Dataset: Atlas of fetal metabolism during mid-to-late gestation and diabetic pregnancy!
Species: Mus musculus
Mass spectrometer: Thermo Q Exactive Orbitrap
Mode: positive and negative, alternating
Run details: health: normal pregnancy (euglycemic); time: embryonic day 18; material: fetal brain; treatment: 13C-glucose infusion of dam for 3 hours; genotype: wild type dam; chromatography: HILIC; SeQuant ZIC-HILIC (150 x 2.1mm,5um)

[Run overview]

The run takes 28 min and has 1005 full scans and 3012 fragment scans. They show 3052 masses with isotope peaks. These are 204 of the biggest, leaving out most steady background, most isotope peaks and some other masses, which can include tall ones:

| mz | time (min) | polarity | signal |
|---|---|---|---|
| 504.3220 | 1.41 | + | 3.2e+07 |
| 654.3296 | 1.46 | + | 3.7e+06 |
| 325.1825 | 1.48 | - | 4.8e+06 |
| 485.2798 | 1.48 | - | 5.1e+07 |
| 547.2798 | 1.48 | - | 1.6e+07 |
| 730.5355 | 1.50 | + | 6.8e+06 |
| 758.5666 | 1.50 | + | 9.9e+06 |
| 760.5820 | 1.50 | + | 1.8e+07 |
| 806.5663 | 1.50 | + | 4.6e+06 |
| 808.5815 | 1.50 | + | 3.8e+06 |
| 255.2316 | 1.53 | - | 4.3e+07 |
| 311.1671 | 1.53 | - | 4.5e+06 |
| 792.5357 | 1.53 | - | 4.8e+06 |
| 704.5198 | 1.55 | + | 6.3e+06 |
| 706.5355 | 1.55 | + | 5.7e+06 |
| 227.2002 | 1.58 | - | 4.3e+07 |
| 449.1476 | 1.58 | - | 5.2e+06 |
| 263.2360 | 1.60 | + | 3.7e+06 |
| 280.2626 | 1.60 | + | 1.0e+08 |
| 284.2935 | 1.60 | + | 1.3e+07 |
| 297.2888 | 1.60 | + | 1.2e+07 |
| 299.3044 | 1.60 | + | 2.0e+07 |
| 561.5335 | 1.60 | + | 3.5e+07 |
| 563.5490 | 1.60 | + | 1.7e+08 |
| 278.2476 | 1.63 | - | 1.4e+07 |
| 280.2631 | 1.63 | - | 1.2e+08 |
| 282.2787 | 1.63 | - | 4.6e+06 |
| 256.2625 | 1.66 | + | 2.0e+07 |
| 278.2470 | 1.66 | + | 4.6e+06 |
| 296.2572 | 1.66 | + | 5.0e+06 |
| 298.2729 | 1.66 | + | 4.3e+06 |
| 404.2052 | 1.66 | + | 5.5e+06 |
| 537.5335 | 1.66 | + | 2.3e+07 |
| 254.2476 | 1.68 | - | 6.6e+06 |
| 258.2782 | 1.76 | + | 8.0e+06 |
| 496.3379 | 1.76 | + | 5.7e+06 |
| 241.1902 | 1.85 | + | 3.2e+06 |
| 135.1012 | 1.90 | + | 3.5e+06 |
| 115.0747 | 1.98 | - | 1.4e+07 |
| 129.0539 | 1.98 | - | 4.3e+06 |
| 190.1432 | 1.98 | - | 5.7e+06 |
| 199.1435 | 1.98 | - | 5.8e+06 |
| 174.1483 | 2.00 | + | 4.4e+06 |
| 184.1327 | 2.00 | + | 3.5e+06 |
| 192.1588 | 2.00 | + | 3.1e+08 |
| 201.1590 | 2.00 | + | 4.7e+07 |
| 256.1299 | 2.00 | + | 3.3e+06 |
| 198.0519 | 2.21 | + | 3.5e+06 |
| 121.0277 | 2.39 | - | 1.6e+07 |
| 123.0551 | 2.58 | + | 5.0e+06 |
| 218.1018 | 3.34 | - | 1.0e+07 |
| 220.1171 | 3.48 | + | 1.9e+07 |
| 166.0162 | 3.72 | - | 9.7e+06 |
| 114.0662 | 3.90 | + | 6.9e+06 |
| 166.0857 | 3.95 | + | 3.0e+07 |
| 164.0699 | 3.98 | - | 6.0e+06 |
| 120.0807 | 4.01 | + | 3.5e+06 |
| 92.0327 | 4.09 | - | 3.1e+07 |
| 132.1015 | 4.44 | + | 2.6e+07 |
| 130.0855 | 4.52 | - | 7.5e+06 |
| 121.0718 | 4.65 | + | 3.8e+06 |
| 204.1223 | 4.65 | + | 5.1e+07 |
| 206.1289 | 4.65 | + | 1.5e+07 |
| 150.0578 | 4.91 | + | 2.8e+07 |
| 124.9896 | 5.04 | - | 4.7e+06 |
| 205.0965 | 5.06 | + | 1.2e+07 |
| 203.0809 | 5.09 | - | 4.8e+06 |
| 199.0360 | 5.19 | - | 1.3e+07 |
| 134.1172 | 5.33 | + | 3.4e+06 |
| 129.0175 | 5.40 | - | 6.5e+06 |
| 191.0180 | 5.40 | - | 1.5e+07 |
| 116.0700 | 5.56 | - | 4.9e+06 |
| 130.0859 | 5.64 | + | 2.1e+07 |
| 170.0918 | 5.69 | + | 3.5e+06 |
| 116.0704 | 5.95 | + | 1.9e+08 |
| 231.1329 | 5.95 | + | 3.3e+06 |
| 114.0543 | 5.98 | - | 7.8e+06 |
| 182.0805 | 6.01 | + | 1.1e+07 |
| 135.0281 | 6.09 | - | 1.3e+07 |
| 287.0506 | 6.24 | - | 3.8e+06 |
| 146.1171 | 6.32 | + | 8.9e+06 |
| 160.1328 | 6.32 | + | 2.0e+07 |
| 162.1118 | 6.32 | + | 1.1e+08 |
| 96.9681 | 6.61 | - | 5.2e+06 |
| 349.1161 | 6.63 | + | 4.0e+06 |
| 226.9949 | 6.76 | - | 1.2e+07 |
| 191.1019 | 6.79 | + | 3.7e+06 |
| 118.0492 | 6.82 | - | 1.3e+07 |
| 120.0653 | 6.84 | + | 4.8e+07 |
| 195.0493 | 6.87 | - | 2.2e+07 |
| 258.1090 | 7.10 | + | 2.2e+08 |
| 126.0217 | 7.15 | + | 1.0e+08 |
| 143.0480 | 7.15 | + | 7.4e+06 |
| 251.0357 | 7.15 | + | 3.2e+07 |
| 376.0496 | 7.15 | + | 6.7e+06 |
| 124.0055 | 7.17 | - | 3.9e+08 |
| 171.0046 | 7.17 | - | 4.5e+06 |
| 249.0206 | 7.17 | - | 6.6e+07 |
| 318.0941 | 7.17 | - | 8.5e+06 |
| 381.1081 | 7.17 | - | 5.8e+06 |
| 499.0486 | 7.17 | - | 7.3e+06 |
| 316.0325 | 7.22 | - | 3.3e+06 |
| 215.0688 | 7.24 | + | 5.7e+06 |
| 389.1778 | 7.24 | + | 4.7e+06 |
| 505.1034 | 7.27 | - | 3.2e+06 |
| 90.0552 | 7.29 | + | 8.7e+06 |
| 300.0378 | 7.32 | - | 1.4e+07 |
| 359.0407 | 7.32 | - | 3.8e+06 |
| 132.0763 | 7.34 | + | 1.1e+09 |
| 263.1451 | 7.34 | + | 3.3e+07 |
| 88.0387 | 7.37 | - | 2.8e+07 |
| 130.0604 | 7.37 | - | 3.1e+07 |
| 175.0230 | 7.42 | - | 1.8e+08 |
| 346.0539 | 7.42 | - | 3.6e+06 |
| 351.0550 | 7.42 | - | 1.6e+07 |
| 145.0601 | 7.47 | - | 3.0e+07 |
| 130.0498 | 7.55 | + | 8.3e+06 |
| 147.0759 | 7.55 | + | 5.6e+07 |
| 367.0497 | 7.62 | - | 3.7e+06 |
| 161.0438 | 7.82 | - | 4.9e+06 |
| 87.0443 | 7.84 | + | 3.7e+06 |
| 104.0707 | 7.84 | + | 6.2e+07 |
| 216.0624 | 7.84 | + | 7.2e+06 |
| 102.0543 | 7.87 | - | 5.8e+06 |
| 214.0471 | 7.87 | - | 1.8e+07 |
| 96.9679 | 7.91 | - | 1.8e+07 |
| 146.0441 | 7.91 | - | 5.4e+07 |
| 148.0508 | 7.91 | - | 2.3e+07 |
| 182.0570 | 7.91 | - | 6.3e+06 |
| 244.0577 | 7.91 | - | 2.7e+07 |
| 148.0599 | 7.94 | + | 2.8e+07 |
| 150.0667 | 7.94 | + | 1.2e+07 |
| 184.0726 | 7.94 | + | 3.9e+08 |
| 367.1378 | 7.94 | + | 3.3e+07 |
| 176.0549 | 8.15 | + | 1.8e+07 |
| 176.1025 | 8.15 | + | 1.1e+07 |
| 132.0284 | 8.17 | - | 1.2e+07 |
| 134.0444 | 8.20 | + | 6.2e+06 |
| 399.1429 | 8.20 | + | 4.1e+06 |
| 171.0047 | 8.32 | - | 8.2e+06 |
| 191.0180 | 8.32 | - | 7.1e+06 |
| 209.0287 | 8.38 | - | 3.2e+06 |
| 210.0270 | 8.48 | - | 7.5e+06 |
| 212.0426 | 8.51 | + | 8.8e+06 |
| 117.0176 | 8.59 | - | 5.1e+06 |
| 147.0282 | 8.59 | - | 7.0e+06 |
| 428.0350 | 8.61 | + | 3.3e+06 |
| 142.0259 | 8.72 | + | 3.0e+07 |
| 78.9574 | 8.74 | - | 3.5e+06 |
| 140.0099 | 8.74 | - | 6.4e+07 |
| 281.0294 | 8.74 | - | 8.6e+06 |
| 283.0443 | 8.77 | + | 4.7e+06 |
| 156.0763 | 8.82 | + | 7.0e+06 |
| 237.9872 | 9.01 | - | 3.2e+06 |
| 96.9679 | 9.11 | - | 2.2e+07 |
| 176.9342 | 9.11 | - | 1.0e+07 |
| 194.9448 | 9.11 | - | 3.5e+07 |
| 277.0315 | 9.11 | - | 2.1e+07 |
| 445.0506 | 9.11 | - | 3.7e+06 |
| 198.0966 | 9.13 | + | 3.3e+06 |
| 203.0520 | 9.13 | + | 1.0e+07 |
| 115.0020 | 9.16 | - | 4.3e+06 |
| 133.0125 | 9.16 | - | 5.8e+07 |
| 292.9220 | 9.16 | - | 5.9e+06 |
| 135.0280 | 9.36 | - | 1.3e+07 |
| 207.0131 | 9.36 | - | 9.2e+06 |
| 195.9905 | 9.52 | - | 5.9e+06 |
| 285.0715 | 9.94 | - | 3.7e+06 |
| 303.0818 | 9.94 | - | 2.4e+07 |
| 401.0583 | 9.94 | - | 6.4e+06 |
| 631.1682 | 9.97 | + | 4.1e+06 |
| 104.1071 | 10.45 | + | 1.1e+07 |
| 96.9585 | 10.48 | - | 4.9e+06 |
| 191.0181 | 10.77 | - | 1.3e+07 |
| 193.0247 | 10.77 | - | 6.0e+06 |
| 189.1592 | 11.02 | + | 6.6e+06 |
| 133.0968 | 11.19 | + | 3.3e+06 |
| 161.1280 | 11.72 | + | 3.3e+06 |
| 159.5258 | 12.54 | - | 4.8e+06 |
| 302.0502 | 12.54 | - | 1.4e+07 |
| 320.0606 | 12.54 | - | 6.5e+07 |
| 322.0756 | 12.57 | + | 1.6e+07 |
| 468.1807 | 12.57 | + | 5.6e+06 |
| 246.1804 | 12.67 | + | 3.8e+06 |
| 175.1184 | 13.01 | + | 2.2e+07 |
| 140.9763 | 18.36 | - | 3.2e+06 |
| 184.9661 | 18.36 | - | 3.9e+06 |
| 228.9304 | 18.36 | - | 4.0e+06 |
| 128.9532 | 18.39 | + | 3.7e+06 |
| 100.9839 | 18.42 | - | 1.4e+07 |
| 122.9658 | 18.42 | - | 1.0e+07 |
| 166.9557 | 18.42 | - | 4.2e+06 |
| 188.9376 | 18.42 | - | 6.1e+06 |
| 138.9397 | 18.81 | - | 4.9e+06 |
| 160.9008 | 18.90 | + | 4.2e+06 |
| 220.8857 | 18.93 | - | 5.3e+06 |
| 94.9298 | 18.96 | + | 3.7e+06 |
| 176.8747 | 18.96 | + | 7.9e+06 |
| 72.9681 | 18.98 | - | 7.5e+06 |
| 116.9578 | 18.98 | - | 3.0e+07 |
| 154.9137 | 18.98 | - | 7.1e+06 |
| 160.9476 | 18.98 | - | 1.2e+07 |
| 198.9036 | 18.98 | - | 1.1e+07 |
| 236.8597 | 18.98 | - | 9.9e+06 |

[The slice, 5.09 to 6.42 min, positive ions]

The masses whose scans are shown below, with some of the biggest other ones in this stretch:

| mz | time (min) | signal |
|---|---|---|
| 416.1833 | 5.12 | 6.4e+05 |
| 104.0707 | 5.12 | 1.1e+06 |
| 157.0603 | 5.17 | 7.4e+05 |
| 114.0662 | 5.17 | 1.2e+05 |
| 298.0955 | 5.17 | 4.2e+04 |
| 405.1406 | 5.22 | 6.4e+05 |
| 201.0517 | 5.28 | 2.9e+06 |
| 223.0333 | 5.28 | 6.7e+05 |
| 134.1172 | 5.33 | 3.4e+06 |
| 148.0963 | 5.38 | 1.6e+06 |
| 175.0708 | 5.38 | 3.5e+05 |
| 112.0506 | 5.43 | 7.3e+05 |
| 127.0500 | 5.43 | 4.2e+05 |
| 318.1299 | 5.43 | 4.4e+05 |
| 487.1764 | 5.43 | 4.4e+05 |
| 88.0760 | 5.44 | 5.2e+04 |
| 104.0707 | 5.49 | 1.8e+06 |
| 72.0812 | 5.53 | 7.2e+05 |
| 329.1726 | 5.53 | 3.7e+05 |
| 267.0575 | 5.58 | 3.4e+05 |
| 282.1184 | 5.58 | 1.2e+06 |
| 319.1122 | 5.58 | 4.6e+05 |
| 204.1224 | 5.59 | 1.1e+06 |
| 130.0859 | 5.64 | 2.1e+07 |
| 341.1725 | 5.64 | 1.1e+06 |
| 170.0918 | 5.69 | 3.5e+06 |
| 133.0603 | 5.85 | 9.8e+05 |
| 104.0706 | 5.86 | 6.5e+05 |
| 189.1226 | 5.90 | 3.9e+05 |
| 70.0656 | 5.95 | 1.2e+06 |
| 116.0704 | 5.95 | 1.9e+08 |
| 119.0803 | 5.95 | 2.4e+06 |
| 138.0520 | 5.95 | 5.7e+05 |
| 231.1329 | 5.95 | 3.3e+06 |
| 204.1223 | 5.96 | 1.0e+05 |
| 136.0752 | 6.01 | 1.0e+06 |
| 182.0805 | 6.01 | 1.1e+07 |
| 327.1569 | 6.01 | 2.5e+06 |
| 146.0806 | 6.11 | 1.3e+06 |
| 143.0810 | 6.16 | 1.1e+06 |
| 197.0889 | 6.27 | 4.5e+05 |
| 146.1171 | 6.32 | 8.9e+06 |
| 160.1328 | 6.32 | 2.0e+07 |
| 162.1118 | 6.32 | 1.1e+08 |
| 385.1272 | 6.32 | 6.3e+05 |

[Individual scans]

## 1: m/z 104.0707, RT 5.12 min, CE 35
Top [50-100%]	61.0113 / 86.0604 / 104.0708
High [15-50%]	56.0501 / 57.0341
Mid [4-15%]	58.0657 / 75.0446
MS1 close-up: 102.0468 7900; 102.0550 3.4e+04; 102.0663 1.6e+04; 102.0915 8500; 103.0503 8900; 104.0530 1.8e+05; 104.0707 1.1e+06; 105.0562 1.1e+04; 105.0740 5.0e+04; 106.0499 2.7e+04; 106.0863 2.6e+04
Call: [M+H]+ of C4H9NO2; best candidate, uncertain: 3-aminoisobutanoic acid, CC(CN)C(=O)O.
Candidates for C4H9NO2 [M+H]+, with the chance of each: 0.61 3-aminoisobutanoic acid, CC(CN)C(=O)O; 0.39 other
Annotated peaks: 104.0708 C4H10NO2+ precursor; 86.0604 C4H8NO+ (loss of H2O); 75.0446 C3H7O2+ (loss of CH3N); 58.0657 C3H8N+ (loss of CH2O2); 57.0341 C3H5O+ (loss of CH5NO); 56.0501 C3H6N+ (loss of CH4O2)

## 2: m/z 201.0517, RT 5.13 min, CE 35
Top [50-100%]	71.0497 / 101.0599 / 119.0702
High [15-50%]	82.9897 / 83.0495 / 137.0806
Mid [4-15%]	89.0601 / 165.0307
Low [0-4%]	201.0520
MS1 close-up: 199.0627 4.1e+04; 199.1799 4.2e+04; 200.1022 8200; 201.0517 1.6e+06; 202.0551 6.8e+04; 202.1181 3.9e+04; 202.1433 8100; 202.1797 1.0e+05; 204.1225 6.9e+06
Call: [M+H]+ of C5H13O6P, probably OCC(CO)(CO)COP(O)O.
Candidates for C5H13O6P [M+H]+, with the chance of each: 0.72 OCC(CO)(CO)COP(O)O; 0.28 other
Annotated peaks: 201.0520 C5H14O6P+ precursor; 165.0307 C5H10O4P+ (loss of 2 H2O); 119.0702 C5H11O3+ (*CC(CO)(CO)CO); 101.0599 C5H9O2+; 89.0601 C4H9O2+; 83.0495 C5H7O+; 82.9897 H4O3P+; 71.0497 C4H7O+

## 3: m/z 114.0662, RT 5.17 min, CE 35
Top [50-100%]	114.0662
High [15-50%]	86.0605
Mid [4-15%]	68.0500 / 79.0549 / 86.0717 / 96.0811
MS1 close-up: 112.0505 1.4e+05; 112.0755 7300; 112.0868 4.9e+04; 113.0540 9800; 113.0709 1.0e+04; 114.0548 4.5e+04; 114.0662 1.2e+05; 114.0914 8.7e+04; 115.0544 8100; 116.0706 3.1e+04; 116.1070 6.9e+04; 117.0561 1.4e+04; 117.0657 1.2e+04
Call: Composition C4H8N3O+; not identified further. The spectrum may be mixed.

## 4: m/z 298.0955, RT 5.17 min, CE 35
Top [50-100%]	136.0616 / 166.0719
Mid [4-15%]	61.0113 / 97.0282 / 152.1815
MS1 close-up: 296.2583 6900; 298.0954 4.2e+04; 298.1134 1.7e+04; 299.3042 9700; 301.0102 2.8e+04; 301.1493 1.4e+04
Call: C11H16N5O3S+; most likely C11H15N5O3S as [M+H]+. No structure assigned. A better scan would help confirm this.
Candidates for C11H15N5O3S [M+H]+, with the chance of each: 0.22 5'-methylthioadenosine, CSCC1OC(n2cnc3c(N)ncnc32)C(O)C1O; 0.78 other
Annotated peaks: 166.0719 C6H8N5O+; 136.0616 C5H6N5+; 97.0282 C5H5O2+; 61.0113 C2H5S+

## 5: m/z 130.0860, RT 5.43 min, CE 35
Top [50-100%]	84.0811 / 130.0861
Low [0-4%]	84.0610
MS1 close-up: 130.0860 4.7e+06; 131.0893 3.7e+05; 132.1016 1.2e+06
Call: C6H12NO2+; most likely C6H11NO2 as [M+H]+. No structure assigned. Class: Carboxylic acids and derivatives.
Annotated peaks: 130.0861 C6H12NO2+ precursor; 84.0811 C5H10N+ (loss of CH2O2)

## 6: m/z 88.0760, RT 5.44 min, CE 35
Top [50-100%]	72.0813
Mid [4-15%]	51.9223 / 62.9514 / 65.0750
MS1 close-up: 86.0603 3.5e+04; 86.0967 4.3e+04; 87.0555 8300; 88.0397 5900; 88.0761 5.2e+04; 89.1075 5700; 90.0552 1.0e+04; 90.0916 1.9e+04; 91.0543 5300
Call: Composition C4H10NO+; not identified further. A better scan would help confirm this.

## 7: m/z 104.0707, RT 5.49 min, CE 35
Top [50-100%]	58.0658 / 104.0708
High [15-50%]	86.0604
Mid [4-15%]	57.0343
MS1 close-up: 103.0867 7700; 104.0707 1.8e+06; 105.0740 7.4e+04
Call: [M+H]+ of C4H9NO2, probably 3-aminoisobutanoic acid, CC(CN)C(=O)O.
Candidates for C4H9NO2 [M+H]+, with the chance of each: 0.70 3-aminoisobutanoic acid, CC(CN)C(=O)O; 0.30 other
Annotated peaks: 104.0708 C4H10NO2+ precursor; 86.0604 C4H8NO+ (loss of H2O); 58.0658 C3H8N+ (loss of CH2O2); 57.0343 C3H5O+ (loss of CH5NO)

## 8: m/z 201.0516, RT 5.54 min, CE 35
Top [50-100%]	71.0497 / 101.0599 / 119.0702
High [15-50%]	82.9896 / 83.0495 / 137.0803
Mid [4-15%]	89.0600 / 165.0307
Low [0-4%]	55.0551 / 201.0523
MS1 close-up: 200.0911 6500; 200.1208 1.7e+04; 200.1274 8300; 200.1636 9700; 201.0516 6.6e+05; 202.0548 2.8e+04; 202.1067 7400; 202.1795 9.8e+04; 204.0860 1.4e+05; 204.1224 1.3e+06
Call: [M+H]+ of C5H13O6P, probably OCC(CO)(CO)COP(O)O.
Candidates for C5H13O6P [M+H]+, with the chance of each: 0.72 OCC(CO)(CO)COP(O)O; 0.28 other
Annotated peaks: 201.0523 C5H14O6P+ precursor; 165.0307 C5H10O4P+ (loss of 2 H2O); 119.0702 C5H11O3+ (*CC(CO)(CO)CO); 101.0599 C5H9O2+; 89.0600 C4H9O2+; 83.0495 C5H7O+; 82.9896 H4O3P+; 71.0497 C4H7O+

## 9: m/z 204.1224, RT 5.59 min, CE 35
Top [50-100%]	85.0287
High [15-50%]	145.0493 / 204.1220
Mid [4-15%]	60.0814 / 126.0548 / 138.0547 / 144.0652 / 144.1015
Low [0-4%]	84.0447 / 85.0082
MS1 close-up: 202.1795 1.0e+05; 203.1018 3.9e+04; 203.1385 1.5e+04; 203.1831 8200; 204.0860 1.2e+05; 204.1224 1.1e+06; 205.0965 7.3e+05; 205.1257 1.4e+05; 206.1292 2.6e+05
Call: Tentatively Acetylcarnitine, CC(=O)OC(CC(=O)O)C[N+](C)(C)C or a related isomer (C9H18NO4, [M]+). Class: Fatty Acyls.
Annotated peaks: 204.1220 C9H18NO4+ precursor; 145.0493 C6H9O4+ (loss of C3H9N); 144.1015 C7H14NO2+ (loss of C2H4O2); 144.0652 C6H10NO3+ (loss of C3H8O); 138.0547 C7H8NO2+; 126.0548 C6H8NO2+; 85.0287 C4H5O2+; 60.0814 C3H10N+

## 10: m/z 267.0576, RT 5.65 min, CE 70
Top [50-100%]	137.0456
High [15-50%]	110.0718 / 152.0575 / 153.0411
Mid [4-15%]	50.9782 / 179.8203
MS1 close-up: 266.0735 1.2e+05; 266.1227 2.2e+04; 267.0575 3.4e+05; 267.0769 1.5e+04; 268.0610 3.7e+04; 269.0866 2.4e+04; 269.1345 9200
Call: Likely Pseudouridine, O=c1[nH]cc(C2OC(CO)C(O)C2O)c(=O)[nH]1 or a close isomer (C9H12N2O6, [M+Na]+). This ion alone may not settle the call.
Annotated peaks: 152.0575 C7H8N2O2+•

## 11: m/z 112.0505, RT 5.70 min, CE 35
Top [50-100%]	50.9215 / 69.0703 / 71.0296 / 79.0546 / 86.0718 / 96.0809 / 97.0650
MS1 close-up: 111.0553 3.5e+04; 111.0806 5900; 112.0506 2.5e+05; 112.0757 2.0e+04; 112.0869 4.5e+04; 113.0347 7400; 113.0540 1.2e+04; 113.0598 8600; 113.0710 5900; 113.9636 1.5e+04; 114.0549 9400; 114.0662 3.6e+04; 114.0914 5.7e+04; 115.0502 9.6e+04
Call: Composition C4H6N3O+; not identified further. A better scan would help confirm this. Much of the strong signal is not assigned to this ion.

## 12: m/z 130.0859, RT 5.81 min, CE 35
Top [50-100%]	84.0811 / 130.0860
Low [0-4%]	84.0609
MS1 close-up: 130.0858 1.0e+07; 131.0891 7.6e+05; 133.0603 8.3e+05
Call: C6H12NO2+; most likely C6H11NO2 as [M+H]+. No structure assigned.
Candidates for C6H11NO2 [M+H]+, with the chance of each: 0.11 cycloleucine, NC1(C(=O)O)CCCC1; 0.89 other
Annotated peaks: 130.0860 C6H12NO2+ precursor; 84.0811 C5H10N+ (loss of CH2O2)

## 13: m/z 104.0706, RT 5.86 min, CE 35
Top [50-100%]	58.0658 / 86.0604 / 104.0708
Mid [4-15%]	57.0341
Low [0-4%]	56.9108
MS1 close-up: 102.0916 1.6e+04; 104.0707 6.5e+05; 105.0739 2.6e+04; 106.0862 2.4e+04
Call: [M+H]+ of C4H9NO2, probably 3-aminoisobutanoic acid, CC(CN)C(=O)O.
Candidates for C4H9NO2 [M+H]+, with the chance of each: 0.70 3-aminoisobutanoic acid, CC(CN)C(=O)O; 0.30 other
Annotated peaks: 104.0708 C4H10NO2+ precursor; 86.0604 C4H8NO+ (loss of H2O); 58.0658 C3H8N+ (loss of CH2O2); 57.0341 C3H5O+ (loss of CH5NO)

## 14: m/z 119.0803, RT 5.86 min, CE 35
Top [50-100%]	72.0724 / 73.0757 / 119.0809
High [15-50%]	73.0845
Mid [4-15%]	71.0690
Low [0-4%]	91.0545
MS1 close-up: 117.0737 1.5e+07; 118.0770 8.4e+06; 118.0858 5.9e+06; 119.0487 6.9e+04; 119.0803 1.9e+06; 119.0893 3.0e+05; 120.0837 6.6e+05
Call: Neutral losses: CH2O2 to 73.0757. Small ions: 73.0757 C3H9N2+. Formula: undetermined. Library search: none.

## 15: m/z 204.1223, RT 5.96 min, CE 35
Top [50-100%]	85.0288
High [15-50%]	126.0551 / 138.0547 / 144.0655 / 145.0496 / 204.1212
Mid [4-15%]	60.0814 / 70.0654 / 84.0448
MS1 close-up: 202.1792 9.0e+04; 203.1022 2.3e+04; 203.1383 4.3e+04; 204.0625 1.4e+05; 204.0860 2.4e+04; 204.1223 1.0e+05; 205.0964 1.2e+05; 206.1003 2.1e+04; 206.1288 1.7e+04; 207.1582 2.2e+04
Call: Tentatively Acetylcarnitine, CC(=O)OC(CC(=O)O)C[N+](C)(C)C or a related isomer (C9H18NO4, [M]+). Class: Fatty Acyls. The spectrum may be mixed.
Annotated peaks: 204.1212 C9H18NO4+ precursor; 145.0496 C6H9O4+ (loss of C3H9N); 144.0655 C6H10NO3+ (loss of C3H8O); 138.0547 C7H8NO2+; 126.0551 C6H8NO2+; 85.0288 C4H5O2+; 84.0448 C4H6NO+; 70.0654 C4H8N+; 60.0814 C3H10N+

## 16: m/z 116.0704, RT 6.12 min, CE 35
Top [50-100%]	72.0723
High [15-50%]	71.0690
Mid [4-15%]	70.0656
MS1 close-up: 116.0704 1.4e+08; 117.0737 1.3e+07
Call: Tentative composition C5H10NO2+. Much of the strong signal is not assigned to this ion.

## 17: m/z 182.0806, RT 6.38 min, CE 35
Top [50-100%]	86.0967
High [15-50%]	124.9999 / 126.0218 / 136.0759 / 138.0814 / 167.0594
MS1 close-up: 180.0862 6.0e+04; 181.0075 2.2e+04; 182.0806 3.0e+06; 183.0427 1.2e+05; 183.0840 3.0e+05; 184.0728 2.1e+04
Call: Composition C9H12NO3+; not identified further. Much of the strong signal is not assigned to this ion.

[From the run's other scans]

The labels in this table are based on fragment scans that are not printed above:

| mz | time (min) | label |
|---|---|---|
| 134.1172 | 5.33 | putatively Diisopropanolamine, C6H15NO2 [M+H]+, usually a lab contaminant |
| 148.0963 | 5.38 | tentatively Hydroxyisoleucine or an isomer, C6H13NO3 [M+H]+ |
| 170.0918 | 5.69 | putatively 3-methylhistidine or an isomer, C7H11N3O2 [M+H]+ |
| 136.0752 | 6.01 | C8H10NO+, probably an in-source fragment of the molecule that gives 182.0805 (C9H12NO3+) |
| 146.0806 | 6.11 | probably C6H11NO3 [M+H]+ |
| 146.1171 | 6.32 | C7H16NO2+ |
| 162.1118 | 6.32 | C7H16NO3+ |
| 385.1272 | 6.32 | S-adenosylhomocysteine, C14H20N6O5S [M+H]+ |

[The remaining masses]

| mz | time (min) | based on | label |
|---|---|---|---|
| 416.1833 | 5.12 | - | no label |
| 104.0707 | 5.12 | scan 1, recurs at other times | tentatively 3-aminoisobutanoic acid, C4H9NO2 [M+H]+ (perhaps background, or a peak's tail) |
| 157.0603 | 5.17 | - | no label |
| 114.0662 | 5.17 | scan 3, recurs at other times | probably C4H8N3O+ (the spectrum may be mixed) (perhaps background, or a peak's tail) |
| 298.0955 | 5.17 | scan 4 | probably C11H15N5O3S [M+H]+ |
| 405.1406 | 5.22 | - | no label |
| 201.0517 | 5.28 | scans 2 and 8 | likely OCC(CO)(CO)COP(O)O, C5H13O6P [M+H]+, usually a lab contaminant |
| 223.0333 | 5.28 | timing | probably [M+Na]+ of the molecule that gives 201.0517 (likely OCC(CO)(CO)COP(O)O), usually a lab contaminant |
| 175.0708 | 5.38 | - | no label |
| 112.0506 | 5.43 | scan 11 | probably C4H6N3O+ (the spectrum may be mixed) |
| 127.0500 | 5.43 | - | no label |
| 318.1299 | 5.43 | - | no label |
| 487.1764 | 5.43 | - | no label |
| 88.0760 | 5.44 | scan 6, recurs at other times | probably C4H10NO+ (perhaps background, or a peak's tail) |
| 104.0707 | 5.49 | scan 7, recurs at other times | likely 3-aminoisobutanoic acid, C4H9NO2 [M+H]+ (perhaps background, or a peak's tail) |
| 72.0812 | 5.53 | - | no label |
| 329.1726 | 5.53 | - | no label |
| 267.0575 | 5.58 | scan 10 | likely Pseudouridine or an isomer, C9H12N2O6 [M+Na]+ |
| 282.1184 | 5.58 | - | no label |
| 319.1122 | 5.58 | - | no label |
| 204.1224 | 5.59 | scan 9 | tentatively Acetylcarnitine or an isomer, C9H18NO4 [M]+ |
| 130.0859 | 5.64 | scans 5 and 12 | probably C6H11NO2 [M+H]+ |
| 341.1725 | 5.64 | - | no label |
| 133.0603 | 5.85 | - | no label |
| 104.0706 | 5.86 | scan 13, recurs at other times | likely 3-aminoisobutanoic acid, C4H9NO2 [M+H]+ (perhaps background, or a peak's tail) |
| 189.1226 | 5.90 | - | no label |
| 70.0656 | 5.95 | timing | probably an in-source fragment of the molecule that gives 116.0704 (tentatively C5H9NO2) |
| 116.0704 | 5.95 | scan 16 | tentatively C5H10NO2+ (the spectrum may be mixed), which with 138.0520, 231.1329 and 70.0656 fits [M+H]+ of C5H9NO2 |
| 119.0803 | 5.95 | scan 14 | no label |
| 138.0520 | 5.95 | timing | probably [M+Na]+ of the molecule that gives 116.0704 (tentatively C5H9NO2) |
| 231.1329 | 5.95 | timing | probably [2M+H]+ of the molecule that gives 116.0704 (tentatively C5H9NO2) |
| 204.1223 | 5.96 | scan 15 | tentatively Acetylcarnitine or an isomer, C9H18NO4 [M]+ (the spectrum may be mixed) |
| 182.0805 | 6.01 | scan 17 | probably C9H12NO3+ (the spectrum may be mixed) |
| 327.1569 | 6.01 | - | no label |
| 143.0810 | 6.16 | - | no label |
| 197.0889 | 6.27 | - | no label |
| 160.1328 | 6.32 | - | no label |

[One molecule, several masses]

- At 5.28 min, 2 masses probably come from one molecule, likely OCC(CO)(CO)COP(O)O (C5H13O6P), usually a lab contaminant: 201.0517 [M+H]+ and 223.0333 [M+Na]+.
- At 5.95 min, 4 masses probably come from one molecule, C5H9NO2: 116.0704 [M+H]+, 138.0520 [M+Na]+, 231.1329 [2M+H]+ and 70.0656 fragment.